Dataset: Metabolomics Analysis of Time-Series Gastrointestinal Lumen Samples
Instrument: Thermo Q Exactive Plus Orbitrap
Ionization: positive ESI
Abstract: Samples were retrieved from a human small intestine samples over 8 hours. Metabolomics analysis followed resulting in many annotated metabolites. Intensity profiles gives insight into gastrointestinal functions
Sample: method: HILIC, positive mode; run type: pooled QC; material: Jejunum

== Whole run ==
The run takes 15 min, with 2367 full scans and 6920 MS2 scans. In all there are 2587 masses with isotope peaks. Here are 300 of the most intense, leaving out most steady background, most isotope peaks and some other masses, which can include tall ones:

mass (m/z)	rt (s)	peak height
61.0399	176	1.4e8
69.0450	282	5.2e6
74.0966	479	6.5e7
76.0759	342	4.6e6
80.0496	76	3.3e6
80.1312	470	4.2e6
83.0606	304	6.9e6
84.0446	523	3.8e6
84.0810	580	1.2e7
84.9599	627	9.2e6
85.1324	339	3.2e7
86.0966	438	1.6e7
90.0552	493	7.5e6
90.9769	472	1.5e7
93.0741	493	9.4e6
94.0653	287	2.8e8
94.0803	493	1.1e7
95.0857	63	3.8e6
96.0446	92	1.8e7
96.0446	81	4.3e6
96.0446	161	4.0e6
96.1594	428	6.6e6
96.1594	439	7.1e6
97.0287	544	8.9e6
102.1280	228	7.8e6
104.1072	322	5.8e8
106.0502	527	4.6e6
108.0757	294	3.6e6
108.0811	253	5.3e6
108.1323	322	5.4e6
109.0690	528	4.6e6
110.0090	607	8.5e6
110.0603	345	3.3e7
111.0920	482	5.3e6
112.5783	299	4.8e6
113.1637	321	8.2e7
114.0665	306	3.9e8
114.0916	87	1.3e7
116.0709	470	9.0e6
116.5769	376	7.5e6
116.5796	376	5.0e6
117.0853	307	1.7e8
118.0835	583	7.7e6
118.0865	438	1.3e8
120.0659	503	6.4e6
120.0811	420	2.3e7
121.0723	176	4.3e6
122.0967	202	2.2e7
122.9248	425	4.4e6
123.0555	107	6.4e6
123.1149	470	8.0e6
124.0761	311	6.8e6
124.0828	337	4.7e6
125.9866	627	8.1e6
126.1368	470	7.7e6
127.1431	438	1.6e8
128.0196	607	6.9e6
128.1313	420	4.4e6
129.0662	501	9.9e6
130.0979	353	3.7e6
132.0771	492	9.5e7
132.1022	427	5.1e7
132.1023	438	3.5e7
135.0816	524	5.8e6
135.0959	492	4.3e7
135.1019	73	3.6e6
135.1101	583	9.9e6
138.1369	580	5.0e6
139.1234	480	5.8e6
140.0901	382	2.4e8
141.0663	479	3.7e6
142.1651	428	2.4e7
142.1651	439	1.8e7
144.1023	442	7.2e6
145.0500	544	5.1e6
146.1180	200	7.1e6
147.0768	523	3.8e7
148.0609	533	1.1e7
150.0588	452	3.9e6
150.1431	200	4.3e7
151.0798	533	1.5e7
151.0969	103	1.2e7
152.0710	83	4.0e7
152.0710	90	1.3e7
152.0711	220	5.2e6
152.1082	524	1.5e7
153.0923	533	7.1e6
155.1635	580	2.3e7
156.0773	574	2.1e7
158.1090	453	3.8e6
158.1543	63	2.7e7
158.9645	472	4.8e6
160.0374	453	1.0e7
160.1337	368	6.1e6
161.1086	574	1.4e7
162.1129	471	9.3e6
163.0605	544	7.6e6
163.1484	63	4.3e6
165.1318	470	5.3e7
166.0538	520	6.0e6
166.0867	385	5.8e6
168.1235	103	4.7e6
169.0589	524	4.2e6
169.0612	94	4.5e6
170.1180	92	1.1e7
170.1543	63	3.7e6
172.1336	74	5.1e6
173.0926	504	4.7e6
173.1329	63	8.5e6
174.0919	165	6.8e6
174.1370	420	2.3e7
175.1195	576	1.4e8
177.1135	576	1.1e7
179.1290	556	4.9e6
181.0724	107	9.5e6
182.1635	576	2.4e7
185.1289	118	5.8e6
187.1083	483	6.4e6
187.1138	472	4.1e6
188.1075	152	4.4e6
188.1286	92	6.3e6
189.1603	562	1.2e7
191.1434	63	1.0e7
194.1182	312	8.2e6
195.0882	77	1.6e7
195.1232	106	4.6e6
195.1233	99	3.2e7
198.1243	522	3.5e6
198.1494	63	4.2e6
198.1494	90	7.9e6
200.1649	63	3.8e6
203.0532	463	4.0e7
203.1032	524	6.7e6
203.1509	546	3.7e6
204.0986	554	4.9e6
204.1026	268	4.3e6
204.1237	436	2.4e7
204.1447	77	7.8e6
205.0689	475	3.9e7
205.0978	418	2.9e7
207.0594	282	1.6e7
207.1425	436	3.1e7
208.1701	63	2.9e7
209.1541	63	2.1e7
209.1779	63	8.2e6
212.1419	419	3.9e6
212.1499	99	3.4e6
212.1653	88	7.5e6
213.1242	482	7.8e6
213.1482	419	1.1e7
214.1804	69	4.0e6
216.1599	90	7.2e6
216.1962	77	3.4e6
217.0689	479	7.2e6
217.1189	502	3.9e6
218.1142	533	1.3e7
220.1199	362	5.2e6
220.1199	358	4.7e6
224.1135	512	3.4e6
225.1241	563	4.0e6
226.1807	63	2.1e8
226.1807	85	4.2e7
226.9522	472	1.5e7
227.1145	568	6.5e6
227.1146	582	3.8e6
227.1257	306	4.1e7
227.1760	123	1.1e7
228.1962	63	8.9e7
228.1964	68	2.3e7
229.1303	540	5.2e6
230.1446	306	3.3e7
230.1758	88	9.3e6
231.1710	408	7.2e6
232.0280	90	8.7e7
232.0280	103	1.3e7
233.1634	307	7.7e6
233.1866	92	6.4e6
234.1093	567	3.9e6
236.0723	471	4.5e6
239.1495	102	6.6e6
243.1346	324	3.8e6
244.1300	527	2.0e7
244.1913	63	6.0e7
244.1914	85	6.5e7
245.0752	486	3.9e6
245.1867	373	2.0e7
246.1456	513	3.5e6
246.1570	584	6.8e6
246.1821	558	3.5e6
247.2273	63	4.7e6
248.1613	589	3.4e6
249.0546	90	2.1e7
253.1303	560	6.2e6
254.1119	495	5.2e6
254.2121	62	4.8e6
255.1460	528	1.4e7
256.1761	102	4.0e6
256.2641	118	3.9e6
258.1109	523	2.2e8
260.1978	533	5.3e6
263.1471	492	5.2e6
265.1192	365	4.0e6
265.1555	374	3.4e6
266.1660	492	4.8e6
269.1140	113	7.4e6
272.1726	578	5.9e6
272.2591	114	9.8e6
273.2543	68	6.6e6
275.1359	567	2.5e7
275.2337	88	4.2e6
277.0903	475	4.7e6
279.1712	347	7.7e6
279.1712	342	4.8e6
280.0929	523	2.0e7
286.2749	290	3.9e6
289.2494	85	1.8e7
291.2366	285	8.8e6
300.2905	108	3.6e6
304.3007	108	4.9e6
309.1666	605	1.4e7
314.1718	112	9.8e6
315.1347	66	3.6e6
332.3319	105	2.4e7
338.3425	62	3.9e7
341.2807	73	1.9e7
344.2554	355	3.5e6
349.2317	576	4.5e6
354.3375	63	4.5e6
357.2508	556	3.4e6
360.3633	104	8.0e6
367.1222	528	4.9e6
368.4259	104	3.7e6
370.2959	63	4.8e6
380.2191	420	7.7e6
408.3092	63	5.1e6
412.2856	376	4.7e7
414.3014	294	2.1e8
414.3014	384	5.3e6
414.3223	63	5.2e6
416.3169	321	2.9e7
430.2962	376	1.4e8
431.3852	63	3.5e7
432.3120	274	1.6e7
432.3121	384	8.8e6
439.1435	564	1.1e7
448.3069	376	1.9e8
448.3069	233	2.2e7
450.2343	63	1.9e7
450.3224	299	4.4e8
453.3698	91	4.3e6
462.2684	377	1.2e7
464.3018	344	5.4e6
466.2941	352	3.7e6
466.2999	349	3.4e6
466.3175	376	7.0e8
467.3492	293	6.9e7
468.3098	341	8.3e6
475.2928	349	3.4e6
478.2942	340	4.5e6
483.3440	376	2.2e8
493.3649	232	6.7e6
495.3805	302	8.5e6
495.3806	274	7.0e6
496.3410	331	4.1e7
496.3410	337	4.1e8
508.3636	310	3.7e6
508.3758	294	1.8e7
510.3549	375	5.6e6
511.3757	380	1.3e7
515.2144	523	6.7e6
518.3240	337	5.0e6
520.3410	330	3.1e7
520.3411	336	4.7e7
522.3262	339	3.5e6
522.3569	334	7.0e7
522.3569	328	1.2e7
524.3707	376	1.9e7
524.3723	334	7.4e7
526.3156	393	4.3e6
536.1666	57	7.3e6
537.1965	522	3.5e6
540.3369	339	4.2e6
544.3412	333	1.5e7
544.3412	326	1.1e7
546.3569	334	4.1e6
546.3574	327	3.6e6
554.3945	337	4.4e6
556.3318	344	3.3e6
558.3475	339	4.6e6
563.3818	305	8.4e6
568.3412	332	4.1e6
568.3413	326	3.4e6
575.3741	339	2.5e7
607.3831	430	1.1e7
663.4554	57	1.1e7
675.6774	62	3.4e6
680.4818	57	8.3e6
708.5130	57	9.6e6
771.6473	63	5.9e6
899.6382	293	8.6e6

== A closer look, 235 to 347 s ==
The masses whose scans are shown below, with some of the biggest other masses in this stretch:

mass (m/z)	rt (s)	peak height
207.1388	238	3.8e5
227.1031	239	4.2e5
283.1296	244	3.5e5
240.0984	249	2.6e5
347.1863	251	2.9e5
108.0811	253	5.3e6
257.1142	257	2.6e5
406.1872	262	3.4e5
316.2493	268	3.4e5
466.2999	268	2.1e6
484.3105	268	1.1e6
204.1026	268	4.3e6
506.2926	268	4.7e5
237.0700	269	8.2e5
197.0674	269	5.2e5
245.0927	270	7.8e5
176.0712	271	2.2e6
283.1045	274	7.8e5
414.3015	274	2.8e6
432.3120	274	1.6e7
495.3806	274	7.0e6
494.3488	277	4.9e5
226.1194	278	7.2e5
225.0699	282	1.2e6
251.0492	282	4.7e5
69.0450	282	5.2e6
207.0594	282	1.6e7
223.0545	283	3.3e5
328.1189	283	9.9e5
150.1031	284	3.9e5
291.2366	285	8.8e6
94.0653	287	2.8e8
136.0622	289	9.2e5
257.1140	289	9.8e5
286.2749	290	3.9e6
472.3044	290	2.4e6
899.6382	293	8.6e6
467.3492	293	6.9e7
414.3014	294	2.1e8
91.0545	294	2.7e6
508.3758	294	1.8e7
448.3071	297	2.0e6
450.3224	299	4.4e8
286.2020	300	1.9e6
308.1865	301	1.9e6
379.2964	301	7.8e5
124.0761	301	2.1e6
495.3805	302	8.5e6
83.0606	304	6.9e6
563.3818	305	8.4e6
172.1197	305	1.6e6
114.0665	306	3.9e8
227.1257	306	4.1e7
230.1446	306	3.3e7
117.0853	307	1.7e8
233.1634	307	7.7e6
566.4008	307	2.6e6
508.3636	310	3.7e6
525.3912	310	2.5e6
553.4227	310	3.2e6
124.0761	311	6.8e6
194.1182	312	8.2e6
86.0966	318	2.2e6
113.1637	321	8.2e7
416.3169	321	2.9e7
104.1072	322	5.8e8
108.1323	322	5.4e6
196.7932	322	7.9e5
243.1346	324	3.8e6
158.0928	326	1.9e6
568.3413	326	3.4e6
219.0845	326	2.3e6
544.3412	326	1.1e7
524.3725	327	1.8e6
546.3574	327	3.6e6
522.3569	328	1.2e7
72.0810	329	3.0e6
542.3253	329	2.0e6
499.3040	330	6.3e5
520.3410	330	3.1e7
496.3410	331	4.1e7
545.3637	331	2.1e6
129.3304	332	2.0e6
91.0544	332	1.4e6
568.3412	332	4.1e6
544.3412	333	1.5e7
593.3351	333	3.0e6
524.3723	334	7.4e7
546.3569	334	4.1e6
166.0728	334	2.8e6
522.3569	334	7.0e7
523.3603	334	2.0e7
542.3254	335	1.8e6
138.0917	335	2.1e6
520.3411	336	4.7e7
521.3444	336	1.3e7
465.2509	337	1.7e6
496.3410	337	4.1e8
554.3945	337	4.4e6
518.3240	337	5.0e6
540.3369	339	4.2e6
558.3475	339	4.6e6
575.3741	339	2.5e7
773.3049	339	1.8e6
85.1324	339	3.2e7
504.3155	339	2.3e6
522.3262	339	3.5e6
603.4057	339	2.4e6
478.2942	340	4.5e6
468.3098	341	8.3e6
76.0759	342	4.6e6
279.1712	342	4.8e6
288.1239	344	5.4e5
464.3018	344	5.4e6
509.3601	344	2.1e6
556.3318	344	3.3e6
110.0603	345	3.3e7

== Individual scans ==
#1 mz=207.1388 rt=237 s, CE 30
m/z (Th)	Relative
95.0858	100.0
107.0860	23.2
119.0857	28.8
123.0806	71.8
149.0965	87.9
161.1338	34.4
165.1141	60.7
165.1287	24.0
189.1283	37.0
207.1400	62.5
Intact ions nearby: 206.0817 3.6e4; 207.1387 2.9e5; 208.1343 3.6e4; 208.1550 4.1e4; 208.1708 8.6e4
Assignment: Ion formula C13H19O2+; adduct and structure open.
Peak formulas, by exact mass:
m/z 95.0858 C7H11+ loss of C6H8O2
m/z 107.0860 C8H11+ loss of C5H8O2
m/z 119.0857 C9H11+ loss of C4H8O2
m/z 123.0806 C8H11O+ loss of C5H8O
m/z 149.0965 C10H13O+ loss of C3H6O
m/z 161.1338 C12H17+ loss of CH2O2
m/z 165.1287 C11H17O+ loss of C2H2O
m/z 189.1283 C13H17O+ loss of H2O
m/z 207.1400 C13H19O2+ (precursor)

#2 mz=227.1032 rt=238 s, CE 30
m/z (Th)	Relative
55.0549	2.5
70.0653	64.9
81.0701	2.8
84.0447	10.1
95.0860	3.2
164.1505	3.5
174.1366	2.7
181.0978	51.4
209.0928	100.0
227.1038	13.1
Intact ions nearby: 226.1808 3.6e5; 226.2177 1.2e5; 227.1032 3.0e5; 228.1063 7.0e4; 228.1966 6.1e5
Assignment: C10H15N2O4+; most likely C10H14N2O4 as [M+H]+. No structure assigned. Likely class: Carboxylic acids and derivatives.
Ranked candidates for C10H14N2O4 [M+H]+:
Cyclo(Pro-Glu), O=C(O)CCC1NC(=O)C2CCCN2C1=O (0.57)
PyroGlu-Pro, O=C1CCC(C(=O)N2CCCC2C(=O)O)N1 (0.04)
O=C(O)C1CCC(=O)N1C(=O)C1CCCN1 (0.03)
other (0.36)
Peak formulas, by exact mass:
m/z 70.0653 C4H8N+ loss of C6H7NO4
m/z 84.0447 C4H6NO+ loss of C6H9NO3
m/z 181.0978 C9H13N2O2+ loss of CH2O2
m/z 209.0928 C10H13N2O3+ loss of H2O
m/z 227.1038 C10H15N2O4+ (precursor)

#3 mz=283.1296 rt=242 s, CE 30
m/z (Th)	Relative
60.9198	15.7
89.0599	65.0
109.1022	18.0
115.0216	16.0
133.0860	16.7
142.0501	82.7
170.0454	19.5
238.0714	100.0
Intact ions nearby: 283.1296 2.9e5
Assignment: Ion formula C13H19N2O5+; adduct and structure open.
Peak formulas, by exact mass:
m/z 89.0599 C4H9O2+ loss of C9H10N2O3
m/z 109.1022 C8H13+ loss of C5H6N2O5
m/z 133.0860 C6H13O3+ loss of C7H6N2O2
m/z 142.0501 C6H8NO3+ loss of C7H11NO2
m/z 170.0454 C7H8NO4+ loss of C6H11NO
m/z 238.0714 C11H12NO5+ loss of C2H7N

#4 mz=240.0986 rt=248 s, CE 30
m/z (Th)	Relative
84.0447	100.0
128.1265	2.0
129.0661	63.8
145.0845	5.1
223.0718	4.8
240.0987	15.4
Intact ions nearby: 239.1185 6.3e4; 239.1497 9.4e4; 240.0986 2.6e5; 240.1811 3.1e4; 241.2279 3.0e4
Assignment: Ion formula C10H14N3O4+; adduct and structure open.
Peak formulas, by exact mass:
m/z 84.0447 C4H6NO+ loss of C6H8N2O3
m/z 129.0661 C5H9N2O2+ loss of C5H5NO2
m/z 223.0718 C10H11N2O4+ loss of NH3
m/z 240.0987 C10H14N3O4+ (precursor)

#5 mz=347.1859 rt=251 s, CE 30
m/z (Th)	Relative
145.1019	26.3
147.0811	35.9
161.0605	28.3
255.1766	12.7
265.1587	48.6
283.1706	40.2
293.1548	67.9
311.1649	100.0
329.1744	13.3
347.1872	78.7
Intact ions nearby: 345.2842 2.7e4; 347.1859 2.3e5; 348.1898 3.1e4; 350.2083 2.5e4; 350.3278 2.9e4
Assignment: Ion formula C20H27O5+; adduct and structure open.
Peak formulas, by exact mass:
m/z 145.1019 C11H13+
m/z 147.0811 C10H11O+
m/z 161.0605 C10H9O2+ loss of C10H18O3
m/z 265.1587 C19H21O+
m/z 283.1706 C19H23O2+ loss of CH2O2 + H2O
m/z 293.1548 C20H21O2+ loss of 3 H2O
m/z 311.1649 C20H23O3+ loss of 2 H2O
m/z 347.1872 C20H27O5+ (precursor)

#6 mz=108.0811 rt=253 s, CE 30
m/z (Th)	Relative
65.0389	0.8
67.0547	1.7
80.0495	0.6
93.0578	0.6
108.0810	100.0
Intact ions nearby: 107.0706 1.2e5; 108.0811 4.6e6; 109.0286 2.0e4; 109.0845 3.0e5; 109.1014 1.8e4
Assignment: Ion formula C7H10N+; adduct and structure open. Likely class: Pyridines and derivatives.
Peak formulas, by exact mass:
m/z 65.0389 C5H5+ loss of C2H5N
m/z 67.0547 C5H7+ loss of C2H3N
m/z 80.0495 C5H6N+ loss of C2H4
m/z 93.0578 C6H7N+•
m/z 108.0810 C7H10N+ (precursor)

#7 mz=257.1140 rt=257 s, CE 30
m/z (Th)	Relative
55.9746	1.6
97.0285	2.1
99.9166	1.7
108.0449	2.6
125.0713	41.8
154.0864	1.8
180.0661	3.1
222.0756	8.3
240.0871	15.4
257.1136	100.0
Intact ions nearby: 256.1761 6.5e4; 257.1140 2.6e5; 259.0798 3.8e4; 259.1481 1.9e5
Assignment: C11H17N2O5+; most likely C11H16N2O5 as [M+H]+. No structure assigned.
Ranked candidates for C11H16N2O5 [M+H]+:
1-(beta-Ribofuranosyl)-1,4-dihydronicotinamide, NC(=O)C1=CN(C2OC(CO)C(O)C2O)C=CC1 (0.33)
NC(=O)C1=CN(C2(O)COC(CO)C2O)C=CC1 (0.03)
other (0.64)
Peak formulas, by exact mass:
m/z 97.0285 C5H5O2+ loss of C6H12N2O3
m/z 108.0449 C6H6NO+ loss of C5H11NO4
m/z 125.0713 C6H9N2O+ loss of C5H8O4
m/z 154.0864 C8H12NO2+ loss of C3H5NO3
m/z 180.0661 C9H10NO3+ loss of C2H7NO2
m/z 240.0871 C11H14NO5+ loss of NH3
m/z 257.1136 C11H17N2O5+ (precursor)

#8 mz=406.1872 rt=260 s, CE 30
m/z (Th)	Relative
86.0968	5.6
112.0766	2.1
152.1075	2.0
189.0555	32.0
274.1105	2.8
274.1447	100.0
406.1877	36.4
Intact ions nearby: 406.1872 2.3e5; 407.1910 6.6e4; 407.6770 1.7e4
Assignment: C21H28NO7+; most likely C21H27NO7 as [M+H]+. No structure assigned.
Ranked candidates for C21H27NO7 [M+H]+:
O=C(C=CC=Cc1ccc(OC2OCC(O)C(O)C2O)c(O)c1)N1CCCCC1 (in silico) (0.09)
O=C(C=CC=Cc1ccc(O)c(OC2OCC(O)C(O)C2O)c1)N1CCCCC1 (in silico) (0.08)
other (0.83)
Peak formulas, by exact mass:
m/z 86.0968 C5H12N+
m/z 189.0555 C11H9O3+
m/z 274.1447 C16H20NO3+ loss of C5H8O4
m/z 406.1877 C21H28NO7+ (precursor)

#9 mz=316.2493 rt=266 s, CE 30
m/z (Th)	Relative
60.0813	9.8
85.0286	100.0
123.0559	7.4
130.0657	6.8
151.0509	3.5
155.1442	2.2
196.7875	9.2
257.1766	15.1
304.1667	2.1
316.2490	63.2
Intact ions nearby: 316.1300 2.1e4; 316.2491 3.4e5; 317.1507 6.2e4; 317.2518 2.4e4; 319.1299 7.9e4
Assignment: [M+H]+ of CAR 10:0, C17H33NO4 (rule-based lipid annotation).
Peak formulas, by exact mass:
m/z 60.0813 C3H10N+
m/z 85.0286 C4H5O2+
m/z 130.0657 C9H8N+
m/z 316.2490 C17H34NO4+ (precursor)

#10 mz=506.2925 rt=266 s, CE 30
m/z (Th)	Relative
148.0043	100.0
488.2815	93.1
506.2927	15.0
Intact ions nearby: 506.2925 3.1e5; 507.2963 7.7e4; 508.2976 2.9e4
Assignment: C26H45NNaO5S+; most likely C26H45NO5S as [M+Na]+. No structure assigned. Likely class: Steroids and steroid derivatives.
Ranked candidates for C26H45NO5S [M+Na]+:
CC(CCC(=O)NCCS(=O)(=O)O)C1CCC2C3C(O)CC4CCCCC4(C)C3CCC12C (0.08)
CC(CCC(=O)NCCS(=O)(=O)O)C1CCC2C3CCC4CC(O)CCC4(C)C3CC(C)C12 (0.04)
other (0.88)
Peak formulas, by exact mass:
m/z 488.2815 C26H43NNaO4S+ loss of H2O
m/z 506.2927 C26H45NNaO5S+ (precursor)

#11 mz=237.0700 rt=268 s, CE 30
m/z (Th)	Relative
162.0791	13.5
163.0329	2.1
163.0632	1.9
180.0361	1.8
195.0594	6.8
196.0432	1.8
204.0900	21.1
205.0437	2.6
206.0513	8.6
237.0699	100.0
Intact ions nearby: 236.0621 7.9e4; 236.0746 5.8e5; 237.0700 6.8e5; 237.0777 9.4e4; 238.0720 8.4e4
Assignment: C11H13N2O2S+; most likely C11H12N2O2S as [M+H]+. No structure assigned.
Peak formulas, by exact mass:
m/z 162.0791 C9H10N2O+•
m/z 163.0329 C8H7N2S+ loss of C3H6O2
m/z 195.0594 C9H11N2OS+ loss of C2H2O
m/z 196.0432 C9H10NO2S+ loss of C2H3N
m/z 204.0900 C11H12N2O2+•
m/z 205.0437 C10H9N2OS+ loss of CH4O
m/z 206.0513 C10H10N2OS+•
m/z 237.0699 C11H13N2O2S+ (precursor)

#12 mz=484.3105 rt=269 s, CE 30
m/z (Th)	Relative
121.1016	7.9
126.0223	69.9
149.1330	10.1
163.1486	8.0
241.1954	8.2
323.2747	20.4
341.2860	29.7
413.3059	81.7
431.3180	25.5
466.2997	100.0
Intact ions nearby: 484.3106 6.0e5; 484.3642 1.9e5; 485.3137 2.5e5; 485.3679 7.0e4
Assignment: Elutes with scan 10, and together they fit one molecule, C26H45NO5S, as [M+Na]+ there and [M+H]+ here. Taurolithocholic acid, CC(CCC(=O)NCCS(=O)(=O)O)C1CCC2C3CCC4CC(O)CCC4(C)C3CCC12C or a close isomer (C26H45NO5S, [M+H]+).
Ranked candidates for C26H45NO5S [M+H]+:
Taurolithocholic acid, CC(CCC(=O)NCCS(=O)(=O)O)C1CCC2C3CCC4CC(O)CCC4(C)C3CCC12C (0.28)
CC(CCC(=O)NCCS(=O)(=O)O)C1CCC2C3CCC4CC(O)CCC4(C)C3CC(C)C12 (0.04)
other (0.68)
Peak formulas, by exact mass:
m/z 121.1016 C9H13+
m/z 126.0223 C2H8NO3S+
m/z 149.1330 C11H17+
m/z 163.1486 C12H19+
m/z 241.1954 C18H25+
m/z 323.2747 C24H35+
m/z 466.2997 C26H44NO4S+ loss of H2O

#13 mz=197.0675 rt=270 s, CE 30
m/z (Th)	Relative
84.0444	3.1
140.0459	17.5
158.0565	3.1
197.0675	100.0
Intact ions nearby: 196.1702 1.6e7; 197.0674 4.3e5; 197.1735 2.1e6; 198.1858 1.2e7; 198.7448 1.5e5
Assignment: C7H9N4O3+; most likely C7H8N4O3 as [M+H]+. No structure assigned.
Ranked candidates for C7H8N4O3 [M+H]+:
1,7-dimethyluric acid, Cn1c(=O)[nH]c2[nH]c(=O)n(C)c2c1=O (0.16)
other (0.84)
Peak formulas, by exact mass:
m/z 84.0444 C4H6NO+ loss of C3H3N3O2
m/z 140.0459 C5H6N3O2+ loss of C2H3NO
m/z 158.0565 C5H8N3O3+ loss of C2HN
m/z 197.0675 C7H9N4O3+ (precursor)

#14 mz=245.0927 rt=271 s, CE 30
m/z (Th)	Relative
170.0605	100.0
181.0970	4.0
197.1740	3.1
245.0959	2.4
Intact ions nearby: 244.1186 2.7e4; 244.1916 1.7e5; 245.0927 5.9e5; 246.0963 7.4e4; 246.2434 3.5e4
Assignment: C13H13N2O3+; most likely C13H12N2O3 as [M+H]+. No structure assigned. Likely class: Carboxylic acids and derivatives.
Ranked candidates for C13H12N2O3 [M+H]+:
Indolyl-3-acryloylglycine, O=C(O)CNC(=O)C=Cc1c[nH]c2ccccc12 (0.16)
2-[3-(1H-indol-2-yl)prop-2-enoylamino]acetic acid, O=C(O)CNC(=O)C=Cc1cc2ccccc2[nH]1 (0.15)
2-[(4-pyrrol-1-ylbenzoyl)amino]acetic acid, O=C(O)CNC(=O)c1ccc(-n2cccc2)cc1 (0.03)
other (0.66)
Peak formulas, by exact mass:
m/z 170.0605 C11H8NO+ loss of C2H5NO2

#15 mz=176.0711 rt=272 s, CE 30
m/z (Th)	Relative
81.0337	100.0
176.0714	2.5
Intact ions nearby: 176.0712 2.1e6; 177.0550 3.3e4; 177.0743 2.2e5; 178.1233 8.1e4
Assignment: Ion formula C10H10NO2+; adduct and structure open.
Peak formulas, by exact mass:
m/z 81.0337 C5H5O+ loss of C5H5NO
m/z 176.0714 C10H10NO2+ (precursor)

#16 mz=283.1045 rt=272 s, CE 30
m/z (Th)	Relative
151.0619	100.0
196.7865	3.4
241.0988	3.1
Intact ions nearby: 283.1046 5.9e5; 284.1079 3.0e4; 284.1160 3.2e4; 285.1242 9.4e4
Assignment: C11H15N4O5+; most likely C11H14N4O5 as [M+H]+. No structure assigned.
Ranked candidates for C11H14N4O5 [M+H]+:
6-O-methylinosine, COc1ncnc2c1ncn2C1OC(CO)C(O)C1O (0.07)
1-Methylinosine, Cn1cnc2c(ncn2C2OC(CO)C(O)C2O)c1=O (0.06)
other (0.87)
Peak formulas, by exact mass:
m/z 151.0619 C6H7N4O+ loss of C5H8O4

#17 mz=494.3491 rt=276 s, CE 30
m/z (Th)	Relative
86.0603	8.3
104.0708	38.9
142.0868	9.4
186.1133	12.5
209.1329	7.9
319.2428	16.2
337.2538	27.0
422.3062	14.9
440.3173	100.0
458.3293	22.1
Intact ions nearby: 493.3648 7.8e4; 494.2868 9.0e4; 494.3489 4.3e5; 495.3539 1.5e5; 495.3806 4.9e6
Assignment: C28H48NO6+; most likely C28H47NO6 as [M+H]+. No structure assigned.
Ranked candidates for C28H47NO6 [M+H]+:
CCOC(=O)CNC(=O)CCC(C)C1CCC2C3C(O)CC4CC(O)CCC4(C)C3CC(O)C12C (0.05)
CC(CCC(=O)NCCCC(=O)O)C1CCC2C3C(O)CC4CC(O)CCC4(C)C3CC(O)C12C (in silico) (0.05)
other (0.90)
Peak formulas, by exact mass:
m/z 86.0603 C4H8NO+
m/z 104.0708 C4H10NO2+
m/z 142.0868 C7H12NO2+
m/z 186.1133 C9H16NO3+
m/z 209.1329 C16H17+
m/z 422.3062 C28H40NO2+
m/z 440.3173 C28H42NO3+ loss of 3 H2O

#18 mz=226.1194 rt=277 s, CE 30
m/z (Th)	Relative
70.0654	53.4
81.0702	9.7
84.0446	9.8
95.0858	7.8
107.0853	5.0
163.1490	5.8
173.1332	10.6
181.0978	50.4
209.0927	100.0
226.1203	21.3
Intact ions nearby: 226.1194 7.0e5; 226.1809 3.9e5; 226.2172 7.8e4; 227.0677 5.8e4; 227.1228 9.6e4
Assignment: C10H16N3O3+; most likely C10H15N3O3 as [M+H]+. No structure assigned. Likely class: Carboxylic acids and derivatives.
Ranked candidates for C10H15N3O3 [M+H]+:
NC(=O)CCC1NC(=O)C2CCCN2C1=O (in silico) (0.20)
NC(=O)C1CCC(=O)N2CCCC2C(=O)N1 (0.04)
NC(=O)C1CCCN1C(=O)C1CCC(=O)N1 (0.03)
other (0.73)
Peak formulas, by exact mass:
m/z 70.0654 C4H8N+ loss of C6H8N2O3
m/z 81.0702 C6H9+ loss of C4H7N3O3
m/z 84.0446 C4H6NO+ loss of C6H10N2O2
m/z 95.0858 C7H11+ loss of C3H5N3O3
m/z 107.0853 C8H11+ loss of C2H5N3O3
m/z 181.0978 C9H13N2O2+ loss of CH3NO
m/z 209.0927 C10H13N2O3+ loss of NH3
m/z 226.1203 C10H16N3O3+ (precursor)

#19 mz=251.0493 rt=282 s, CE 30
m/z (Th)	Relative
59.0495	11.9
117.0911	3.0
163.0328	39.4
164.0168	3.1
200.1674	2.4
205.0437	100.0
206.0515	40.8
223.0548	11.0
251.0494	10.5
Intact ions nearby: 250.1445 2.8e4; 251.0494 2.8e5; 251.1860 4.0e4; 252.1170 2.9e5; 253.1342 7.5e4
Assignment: C11H11N2O3S+; most likely C11H10N2O3S as [M+H]+. No structure assigned.
Peak formulas, by exact mass:
m/z 59.0495 C3H7O+ loss of C8H4N2O2S
m/z 163.0328 C8H7N2S+ loss of C3H4O3
m/z 205.0437 C10H9N2OS+ loss of CH2O2
m/z 206.0515 C10H10N2OS+•
m/z 223.0548 C10H11N2O2S+ loss of CO
m/z 251.0494 C11H11N2O3S+ (precursor)

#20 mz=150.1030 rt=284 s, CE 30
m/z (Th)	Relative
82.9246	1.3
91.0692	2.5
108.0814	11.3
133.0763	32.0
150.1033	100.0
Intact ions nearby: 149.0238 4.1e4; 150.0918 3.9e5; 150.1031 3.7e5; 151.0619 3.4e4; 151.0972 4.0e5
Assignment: C8H12N3+; most likely C8H11N3 as [M+H]+. No structure assigned.
Peak formulas, by exact mass:
m/z 108.0814 C7H10N+ loss of CH2N2
m/z 133.0763 C8H9N2+ loss of NH3
m/z 150.1033 C8H12N3+ (precursor)

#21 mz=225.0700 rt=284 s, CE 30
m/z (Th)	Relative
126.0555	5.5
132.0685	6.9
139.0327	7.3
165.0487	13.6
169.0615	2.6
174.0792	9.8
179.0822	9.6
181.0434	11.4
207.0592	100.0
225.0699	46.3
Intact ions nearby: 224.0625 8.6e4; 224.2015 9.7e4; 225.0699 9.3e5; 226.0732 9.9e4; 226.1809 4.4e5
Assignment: C10H13N2O2S+; most likely C10H12N2O2S as [M+H]+. No structure assigned. Likely class: Benzothiazines.
Peak formulas, by exact mass:
m/z 126.0555 C6H8NO2+ loss of C4H5NS
m/z 139.0327 C6H7N2S+ loss of C4H6O2
m/z 165.0487 C8H9N2S+ loss of C2H4O2
m/z 179.0822 C9H11N2O2+ loss of CH2S
m/z 181.0434 C8H9N2OS+ loss of C2H4O
m/z 207.0592 C10H11N2OS+ loss of H2O
m/z 225.0699 C10H13N2O2S+ (precursor)

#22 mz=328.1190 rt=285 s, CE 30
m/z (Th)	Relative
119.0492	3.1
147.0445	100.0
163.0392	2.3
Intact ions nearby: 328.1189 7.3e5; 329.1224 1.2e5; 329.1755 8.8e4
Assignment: Ion formula C18H18NO5+; adduct and structure open.
Peak formulas, by exact mass:
m/z 147.0445 C9H7O2+ loss of C9H11NO3

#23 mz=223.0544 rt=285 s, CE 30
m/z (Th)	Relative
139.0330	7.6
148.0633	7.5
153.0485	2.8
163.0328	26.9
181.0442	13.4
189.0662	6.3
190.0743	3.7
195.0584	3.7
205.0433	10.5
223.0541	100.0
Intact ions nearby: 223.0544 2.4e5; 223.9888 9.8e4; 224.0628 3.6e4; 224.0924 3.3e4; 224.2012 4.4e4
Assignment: Appears at about the same time as scan 19, whose fragments include this mass, so it may be a piece formed before the scan. Going by this scan only: C10H11N2O2S+; most likely C10H10N2O2S as [M+H]+. No structure assigned.
Ranked candidates for C10H10N2O2S [M+H]+:
N-(3-oxo-4H-1,4-benzothiazin-6-yl)acetamide, CC(=O)Nc1ccc2c(c1)NC(=O)CS2 (0.17)
CC(=O)Nc1ccc2c(c1)SCC(=O)N2 (in silico) (0.08)
other (0.75)
Peak formulas, by exact mass:
m/z 139.0330 C6H7N2S+ loss of C4H4O2
m/z 148.0633 C8H8N2O+•
m/z 153.0485 C7H9N2S+ loss of C3H2O2
m/z 163.0328 C8H7N2S+ loss of C2H4O2
m/z 181.0442 C8H9N2OS+ loss of C2H2O
m/z 189.0662 C10H9N2O2+ loss of H2S
m/z 190.0743 C10H10N2O2+•
m/z 195.0584 C9H11N2OS+ loss of CO
m/z 205.0433 C10H9N2OS+ loss of H2O
m/z 223.0541 C10H11N2O2S+ (precursor)

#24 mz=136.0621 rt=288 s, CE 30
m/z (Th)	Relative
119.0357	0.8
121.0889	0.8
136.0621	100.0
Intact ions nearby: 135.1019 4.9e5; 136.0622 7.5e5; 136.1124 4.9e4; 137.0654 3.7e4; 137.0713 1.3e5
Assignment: Ion formula C5H6N5+; adduct and structure open.
Peak formulas, by exact mass:
m/z 119.0357 C5H3N4+ loss of NH3
m/z 136.0621 C5H6N5+ (precursor)

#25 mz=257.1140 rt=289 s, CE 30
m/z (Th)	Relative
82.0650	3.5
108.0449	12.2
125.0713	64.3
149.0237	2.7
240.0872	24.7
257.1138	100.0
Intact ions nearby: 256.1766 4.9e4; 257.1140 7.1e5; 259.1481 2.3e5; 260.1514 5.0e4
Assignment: C11H17N2O5+; most likely C11H16N2O5 as [M+H]+. No structure assigned.
Ranked candidates for C11H16N2O5 [M+H]+:
1-(beta-Ribofuranosyl)-1,4-dihydronicotinamide, NC(=O)C1=CN(C2OC(CO)C(O)C2O)C=CC1 (0.48)
NC(=O)C1=CN(C2(O)COC(CO)C2O)C=CC1 (0.03)
other (0.49)
Peak formulas, by exact mass:
m/z 82.0650 C5H8N+ loss of C6H9NO5
m/z 108.0449 C6H6NO+ loss of C5H11NO4
m/z 125.0713 C6H9N2O+ loss of C5H8O4
m/z 149.0237 C8H5O3+
m/z 240.0872 C11H14NO5+ loss of NH3
m/z 257.1138 C11H17N2O5+ (precursor)

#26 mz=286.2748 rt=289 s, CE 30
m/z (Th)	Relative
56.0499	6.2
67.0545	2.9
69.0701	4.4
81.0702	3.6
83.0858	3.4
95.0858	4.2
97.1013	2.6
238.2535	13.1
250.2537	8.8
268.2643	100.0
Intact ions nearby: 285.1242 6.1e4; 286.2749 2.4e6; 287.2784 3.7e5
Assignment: Ion formula C17H36NO2+; adduct and structure open. Likely class: Organooxygen compounds.
Peak formulas, by exact mass:
m/z 56.0499 C3H6N+
m/z 69.0701 C5H9+
m/z 95.0858 C7H11+
m/z 238.2535 C16H32N+ loss of CH4O2
m/z 250.2537 C17H32N+ loss of 2 H2O
m/z 268.2643 C17H34NO+ loss of H2O

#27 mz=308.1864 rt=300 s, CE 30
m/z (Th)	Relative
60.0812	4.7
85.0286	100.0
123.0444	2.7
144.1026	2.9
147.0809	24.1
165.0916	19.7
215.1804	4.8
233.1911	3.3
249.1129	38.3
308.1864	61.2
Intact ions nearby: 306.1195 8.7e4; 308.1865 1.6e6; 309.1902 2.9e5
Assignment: Ion formula C17H26NO4+; adduct and structure open.
Peak formulas, by exact mass:
m/z 60.0812 C3H10N+
m/z 85.0286 C4H5O2+
m/z 147.0809 C10H11O+ loss of C7H15NO3
m/z 165.0916 C10H13O2+ loss of C7H13NO2
m/z 215.1804 C16H23+ loss of CH3NO4
m/z 249.1129 C14H17O4+ loss of C3H9N
m/z 308.1864 C17H26NO4+ (precursor)

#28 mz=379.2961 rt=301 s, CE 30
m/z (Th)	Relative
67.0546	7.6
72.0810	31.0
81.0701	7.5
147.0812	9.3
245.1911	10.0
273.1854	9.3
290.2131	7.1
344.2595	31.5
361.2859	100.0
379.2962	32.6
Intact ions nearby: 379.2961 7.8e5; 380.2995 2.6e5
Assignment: C22H39N2O3+; most likely C22H38N2O3 as [M+H]+. No structure assigned.
Peak formulas, by exact mass:
m/z 67.0546 C5H7+
m/z 72.0810 C4H10N+
m/z 81.0701 C6H9+
m/z 147.0812 C10H11O+
m/z 245.1911 C17H25O+ loss of C5H14N2O2
m/z 290.2131 C18H28NO2+ loss of C4H11NO
m/z 344.2595 C22H34NO2+ loss of H2O + NH3
m/z 361.2859 C22H37N2O2+ loss of H2O
m/z 379.2962 C22H39N2O3+ (precursor)

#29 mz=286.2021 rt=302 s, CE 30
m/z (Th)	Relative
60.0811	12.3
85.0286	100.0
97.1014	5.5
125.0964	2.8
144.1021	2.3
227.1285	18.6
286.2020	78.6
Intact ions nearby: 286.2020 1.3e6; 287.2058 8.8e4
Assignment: Ion formula C15H28NO4+; adduct and structure open. Likely class: Fatty Acyls.
Peak formulas, by exact mass:
m/z 60.0811 C3H10N+
m/z 85.0286 C4H5O2+
m/z 97.1014 C7H13+ loss of C8H15NO4
m/z 227.1285 C12H19O4+ loss of C3H9N
m/z 286.2020 C15H28NO4+ (precursor)

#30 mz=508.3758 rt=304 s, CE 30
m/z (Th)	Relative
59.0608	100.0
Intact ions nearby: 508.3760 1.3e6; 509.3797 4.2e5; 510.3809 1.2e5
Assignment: Ion formula C28H50N3O5+; adduct and structure open. Another ion of the same compound would help confirm this.
Peak formulas, by exact mass:
m/z 59.0608 C2H7N2+

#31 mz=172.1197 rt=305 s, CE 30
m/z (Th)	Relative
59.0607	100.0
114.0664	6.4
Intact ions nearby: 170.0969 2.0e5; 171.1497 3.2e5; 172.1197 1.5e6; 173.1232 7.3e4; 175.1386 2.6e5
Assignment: Ion formula C6H14N5O+; adduct and structure open.
Peak formulas, by exact mass:
m/z 59.0607 C2H7N2+ loss of C4H7N3O
m/z 114.0664 C4H8N3O+ loss of C2H6N2

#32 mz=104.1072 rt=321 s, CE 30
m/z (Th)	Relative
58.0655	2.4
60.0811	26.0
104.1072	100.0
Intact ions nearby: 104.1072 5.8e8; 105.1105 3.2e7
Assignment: Ion formula C5H14NO+; adduct and structure open. Likely class: Organonitrogen compounds. Possibly formed in the source.
Peak formulas, by exact mass:
m/z 58.0655 C3H8N+ loss of C2H6O
m/z 60.0811 C3H10N+ loss of C2H4O
m/z 104.1072 C5H14NO+ (precursor)

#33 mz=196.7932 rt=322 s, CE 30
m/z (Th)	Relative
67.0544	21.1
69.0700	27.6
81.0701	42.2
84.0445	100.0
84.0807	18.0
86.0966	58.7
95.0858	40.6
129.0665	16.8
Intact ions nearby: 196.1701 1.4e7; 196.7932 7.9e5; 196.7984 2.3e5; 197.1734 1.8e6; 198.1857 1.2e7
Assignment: Unassigned. The spectrum may be mixed.

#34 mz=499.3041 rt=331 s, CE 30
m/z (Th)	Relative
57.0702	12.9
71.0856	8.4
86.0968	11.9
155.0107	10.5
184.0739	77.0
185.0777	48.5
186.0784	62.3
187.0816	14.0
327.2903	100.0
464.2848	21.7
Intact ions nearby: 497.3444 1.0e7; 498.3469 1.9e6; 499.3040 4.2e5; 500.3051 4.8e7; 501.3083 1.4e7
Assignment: By mass alone: 86.0968 C5H12N+, 71.0856 C5H11+, 57.0702 C4H9+. The spectrum may be mixed.

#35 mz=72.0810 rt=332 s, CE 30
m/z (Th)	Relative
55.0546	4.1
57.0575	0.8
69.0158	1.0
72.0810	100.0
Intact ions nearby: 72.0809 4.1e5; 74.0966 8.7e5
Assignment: Ion formula C4H10N+; adduct and structure open.
Peak formulas, by exact mass:
m/z 55.0546 C4H7+ loss of NH3
m/z 72.0810 C4H10N+ (precursor)

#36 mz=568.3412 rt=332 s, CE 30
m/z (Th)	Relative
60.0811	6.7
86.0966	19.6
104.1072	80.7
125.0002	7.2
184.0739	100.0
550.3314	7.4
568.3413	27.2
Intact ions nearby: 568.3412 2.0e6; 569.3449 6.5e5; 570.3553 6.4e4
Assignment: Ion formula probably C28H52NNaO7P+. Another ion of the same compound would help confirm this.
Peak formulas, by exact mass:
m/z 60.0811 C3H10N+
m/z 86.0966 C5H12N+
m/z 104.1072 C5H14NO+
m/z 568.3413 C28H52NNaO7P+ (precursor)

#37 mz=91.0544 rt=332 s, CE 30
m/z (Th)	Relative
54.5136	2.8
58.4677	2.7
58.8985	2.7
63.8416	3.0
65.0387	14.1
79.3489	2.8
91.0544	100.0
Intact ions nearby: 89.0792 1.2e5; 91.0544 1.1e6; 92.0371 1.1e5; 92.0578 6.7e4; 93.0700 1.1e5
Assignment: Ion formula C7H7+; adduct and structure open. A better scan would help confirm this.
Peak formulas, by exact mass:
m/z 65.0387 C5H5+ loss of C2H2
m/z 91.0544 C7H7+ (precursor)

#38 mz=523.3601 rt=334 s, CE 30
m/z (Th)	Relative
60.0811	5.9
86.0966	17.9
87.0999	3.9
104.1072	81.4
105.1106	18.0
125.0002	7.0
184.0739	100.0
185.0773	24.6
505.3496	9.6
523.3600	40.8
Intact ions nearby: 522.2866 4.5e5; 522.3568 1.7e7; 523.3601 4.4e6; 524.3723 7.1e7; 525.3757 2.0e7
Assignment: Ion formula C26H53NO7P+; adduct and structure open. Likely class: Glycerophospholipids. The selected precursor is its M+1 isotope peak.

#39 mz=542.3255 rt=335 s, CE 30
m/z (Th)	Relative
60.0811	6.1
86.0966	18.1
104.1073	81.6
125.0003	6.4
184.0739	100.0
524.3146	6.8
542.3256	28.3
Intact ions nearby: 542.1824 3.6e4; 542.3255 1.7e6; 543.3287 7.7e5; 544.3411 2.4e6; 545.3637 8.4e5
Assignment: Likely the lipid LPC 20:5 (C28H48NO7P, [M+H]+).
Peak formulas, by exact mass:
m/z 60.0811 C3H10N+
m/z 86.0966 C5H12N+
m/z 104.1073 C5H14NO+
m/z 125.0003 C2H6O4P+
m/z 184.0739 C5H15NO4P+
m/z 524.3146 C28H47NO6P+ loss of H2O
m/z 542.3256 C28H49NO7P+ (precursor)

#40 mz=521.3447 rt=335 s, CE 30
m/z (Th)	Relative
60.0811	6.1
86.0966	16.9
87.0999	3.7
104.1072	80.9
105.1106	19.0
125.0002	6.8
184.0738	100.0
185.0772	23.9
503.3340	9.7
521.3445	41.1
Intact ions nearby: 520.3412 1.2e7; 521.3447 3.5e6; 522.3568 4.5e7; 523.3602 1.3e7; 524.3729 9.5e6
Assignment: Likely the lipid LPC 18:2 (C26H50NO7P, [M+H]+). The selected precursor is its M+1 isotope peak.

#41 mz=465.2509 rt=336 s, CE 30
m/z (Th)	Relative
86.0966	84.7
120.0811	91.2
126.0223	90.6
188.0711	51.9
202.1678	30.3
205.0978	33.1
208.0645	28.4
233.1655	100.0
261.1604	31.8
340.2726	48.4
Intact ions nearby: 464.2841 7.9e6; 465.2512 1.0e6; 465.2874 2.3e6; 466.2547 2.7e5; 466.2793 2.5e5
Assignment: Tentatively CCC(C)C(N)C(=O)NC(Cc1ccccc1)C(=O)NC(Cc1c[nH]c2ccccc12)C(=O)O or a related isomer (C26H32N4O4, [M+H]+). The spectrum may be mixed.
Peak formulas, by exact mass:
m/z 86.0966 C5H12N+
m/z 120.0811 C8H10N+
m/z 188.0711 C11H10NO2+
m/z 205.0978 C11H13N2O2+
m/z 208.0645 C13H8N2O+•
m/z 233.1655 C14H21N2O+
m/z 261.1604 C15H21N2O2+

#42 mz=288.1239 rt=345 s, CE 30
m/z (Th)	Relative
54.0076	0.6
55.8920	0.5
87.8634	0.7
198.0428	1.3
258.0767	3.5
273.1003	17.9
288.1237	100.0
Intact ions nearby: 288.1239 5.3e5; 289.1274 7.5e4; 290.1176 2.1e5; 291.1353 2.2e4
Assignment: Ion formula probably C16H18NO4+.
Peak formulas, by exact mass:
m/z 258.0767 C14H12NO4+ loss of C2H6
m/z 273.1003 C15H15NO4+•
m/z 288.1237 C16H18NO4+ (precursor)

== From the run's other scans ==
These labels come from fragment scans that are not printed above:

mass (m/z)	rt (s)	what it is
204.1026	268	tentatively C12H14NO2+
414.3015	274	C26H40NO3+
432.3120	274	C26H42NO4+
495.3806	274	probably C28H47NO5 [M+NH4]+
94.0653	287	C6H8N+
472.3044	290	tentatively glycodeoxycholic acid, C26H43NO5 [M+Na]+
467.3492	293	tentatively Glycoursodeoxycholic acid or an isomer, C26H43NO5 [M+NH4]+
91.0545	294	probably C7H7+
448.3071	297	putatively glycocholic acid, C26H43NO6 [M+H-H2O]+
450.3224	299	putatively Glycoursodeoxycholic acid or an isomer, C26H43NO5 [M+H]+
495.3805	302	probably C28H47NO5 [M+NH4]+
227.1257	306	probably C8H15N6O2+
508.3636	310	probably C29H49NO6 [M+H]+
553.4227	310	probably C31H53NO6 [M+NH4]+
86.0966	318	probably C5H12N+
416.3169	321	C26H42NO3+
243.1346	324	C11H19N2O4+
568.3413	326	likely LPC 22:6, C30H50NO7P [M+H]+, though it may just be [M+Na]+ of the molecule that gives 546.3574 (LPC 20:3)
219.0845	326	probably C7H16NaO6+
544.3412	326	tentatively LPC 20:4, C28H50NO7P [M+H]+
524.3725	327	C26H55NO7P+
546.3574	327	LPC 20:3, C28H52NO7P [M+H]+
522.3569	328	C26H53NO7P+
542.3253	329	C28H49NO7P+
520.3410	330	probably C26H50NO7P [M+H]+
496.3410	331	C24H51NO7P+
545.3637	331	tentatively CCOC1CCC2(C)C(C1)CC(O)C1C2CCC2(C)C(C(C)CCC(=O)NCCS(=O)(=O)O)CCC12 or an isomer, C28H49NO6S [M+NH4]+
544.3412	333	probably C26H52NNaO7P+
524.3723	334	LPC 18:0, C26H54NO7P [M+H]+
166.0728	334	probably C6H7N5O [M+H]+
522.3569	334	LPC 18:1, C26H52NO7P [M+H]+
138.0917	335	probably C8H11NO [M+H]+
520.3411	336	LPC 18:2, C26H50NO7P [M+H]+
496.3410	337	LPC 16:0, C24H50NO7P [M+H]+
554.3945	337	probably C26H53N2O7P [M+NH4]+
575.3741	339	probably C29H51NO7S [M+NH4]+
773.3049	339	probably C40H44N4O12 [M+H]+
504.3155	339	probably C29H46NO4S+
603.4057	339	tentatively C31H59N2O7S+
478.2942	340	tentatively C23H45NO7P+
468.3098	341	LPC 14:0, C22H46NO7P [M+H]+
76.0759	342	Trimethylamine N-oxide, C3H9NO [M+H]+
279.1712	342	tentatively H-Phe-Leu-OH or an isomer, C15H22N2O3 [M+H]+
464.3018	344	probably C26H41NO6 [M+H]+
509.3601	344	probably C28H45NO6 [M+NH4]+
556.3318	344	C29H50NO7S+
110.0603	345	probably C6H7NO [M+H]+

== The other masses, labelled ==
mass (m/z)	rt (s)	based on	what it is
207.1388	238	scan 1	C13H19O2+
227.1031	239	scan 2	probably C10H14N2O4 [M+H]+
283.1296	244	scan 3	C13H19N2O5+
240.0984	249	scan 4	C10H14N3O4+
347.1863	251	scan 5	C20H27O5+
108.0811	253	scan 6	C7H10N+
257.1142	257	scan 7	probably C11H16N2O5 [M+H]+
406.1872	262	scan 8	probably C21H27NO7 [M+H]+
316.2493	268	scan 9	CAR 10:0, C17H33NO4 [M+H]+
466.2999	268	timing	probably [M+H-H2O]+ of the molecule that gives 484.3105 (Taurolithocholic acid or an isomer)
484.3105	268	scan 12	Taurolithocholic acid or an isomer, C26H45NO5S [M+H]+
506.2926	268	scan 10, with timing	probably [M+Na]+ of the molecule that gives 484.3105 (Taurolithocholic acid or an isomer)
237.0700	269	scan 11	probably C11H12N2O2S [M+H]+
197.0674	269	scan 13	probably C7H8N4O3 [M+H]+
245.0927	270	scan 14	probably C13H12N2O3 [M+H]+
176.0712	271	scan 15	C10H10NO2+
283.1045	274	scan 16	probably C11H14N4O5 [M+H]+
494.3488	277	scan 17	probably C28H47NO6 [M+H]+
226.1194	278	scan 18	probably C10H15N3O3 [M+H]+
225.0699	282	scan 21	probably C10H12N2O2S [M+H]+
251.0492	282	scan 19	probably C11H10N2O3S [M+H]+
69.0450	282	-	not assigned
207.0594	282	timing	probably [M+H-H2O]+ of the molecule that gives 225.0699 (C10H12N2O2S)
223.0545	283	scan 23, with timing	C10H11N2O2S+, probably an in-source fragment of the molecule that gives 251.0492 (C11H10N2O3S)
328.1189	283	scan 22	C18H18NO5+
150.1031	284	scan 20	probably C8H11N3 [M+H]+
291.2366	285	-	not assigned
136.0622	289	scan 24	C5H6N5+
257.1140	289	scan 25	probably C11H16N2O5 [M+H]+
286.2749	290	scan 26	C17H36NO2+
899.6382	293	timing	probably [2M+H]+ of the molecule that gives 467.3492 (tentatively Glycoursodeoxycholic acid or an isomer)
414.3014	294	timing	probably [M+H-2H2O]+ of the molecule that gives 467.3492 (tentatively Glycoursodeoxycholic acid or an isomer)
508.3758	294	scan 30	probably C28H50N3O5+
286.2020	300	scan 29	C15H28NO4+
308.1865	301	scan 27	C17H26NO4+
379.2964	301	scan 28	probably C22H38N2O3 [M+H]+
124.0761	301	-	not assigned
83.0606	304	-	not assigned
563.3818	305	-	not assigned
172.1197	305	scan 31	C6H14N5O+
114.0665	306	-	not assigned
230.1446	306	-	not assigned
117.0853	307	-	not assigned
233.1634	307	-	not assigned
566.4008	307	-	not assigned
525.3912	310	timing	probably [M+NH4]+ of the molecule that gives 508.3636 (C29H49NO6)
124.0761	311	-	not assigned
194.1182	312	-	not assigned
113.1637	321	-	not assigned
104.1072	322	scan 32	C5H14NO+
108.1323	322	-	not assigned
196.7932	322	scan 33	not assigned
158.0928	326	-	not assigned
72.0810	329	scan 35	C4H10N+
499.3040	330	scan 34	not assigned
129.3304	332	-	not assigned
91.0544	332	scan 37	probably C7H7+
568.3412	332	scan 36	tentatively C28H52NNaO7P+
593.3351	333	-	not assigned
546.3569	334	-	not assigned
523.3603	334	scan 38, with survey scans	probably an isotope peak of 522.3569
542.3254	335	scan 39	likely LPC 20:5, C28H48NO7P [M+H]+
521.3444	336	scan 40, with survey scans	probably an isotope peak of 520.3411
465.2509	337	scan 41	tentatively CCC(C)C(N)C(=O)NC(Cc1ccccc1)C(=O)NC(Cc1c[nH]c2ccccc12)C(=O)O or an isomer, C26H32N4O4 [M+H]+ (the spectrum may be mixed)
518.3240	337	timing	probably [M+Na]+ of the molecule that gives 496.3410 (LPC 16:0)
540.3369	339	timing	probably [M+H-H2O]+ of the molecule that gives 575.3741 (C29H51NO7S)
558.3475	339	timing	probably [M+H]+ of the molecule that gives 575.3741 (C29H51NO7S)
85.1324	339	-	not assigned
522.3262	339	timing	probably [M+H-2H2O]+ of the molecule that gives 575.3741 (C29H51NO7S)
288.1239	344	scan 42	tentatively C16H18NO4+

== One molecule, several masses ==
- At 268 s, 3 masses probably come from one molecule, Taurolithocholic acid or an isomer (C26H45NO5S): 484.3105 [M+H]+, 506.2926 [M+Na]+ and 466.2999 [M+H-H2O]+.
- At 282 s, 2 masses probably come from one molecule, C10H12N2O2S: 225.0699 [M+H]+ and 207.0594 [M+H-H2O]+.
- At 282 s, 2 masses probably come from one molecule, C11H10N2O3S: 251.0492 [M+H]+ and 223.0545 fragment.
- At 293 s, 3 masses probably come from one molecule, tentatively Glycoursodeoxycholic acid or an isomer (C26H43NO5): 467.3492 [M+NH4]+, 414.3014 [M+H-2H2O]+ and 899.6382 [2M+H]+.
- At 310 s, 2 masses probably come from one molecule, C29H49NO6: 508.3636 [M+H]+ and 525.3912 [M+NH4]+.
- At 337 s, 2 masses probably come from one molecule, LPC 16:0 (C24H50NO7P): 496.3410 [M+H]+ and 518.3240 [M+Na]+.
- At 339 s, 4 masses probably come from one molecule, C29H51NO7S: 575.3741 [M+NH4]+, 558.3475 [M+H]+, 540.3369 [M+H-H2O]+ and 522.3262 [M+H-2H2O]+.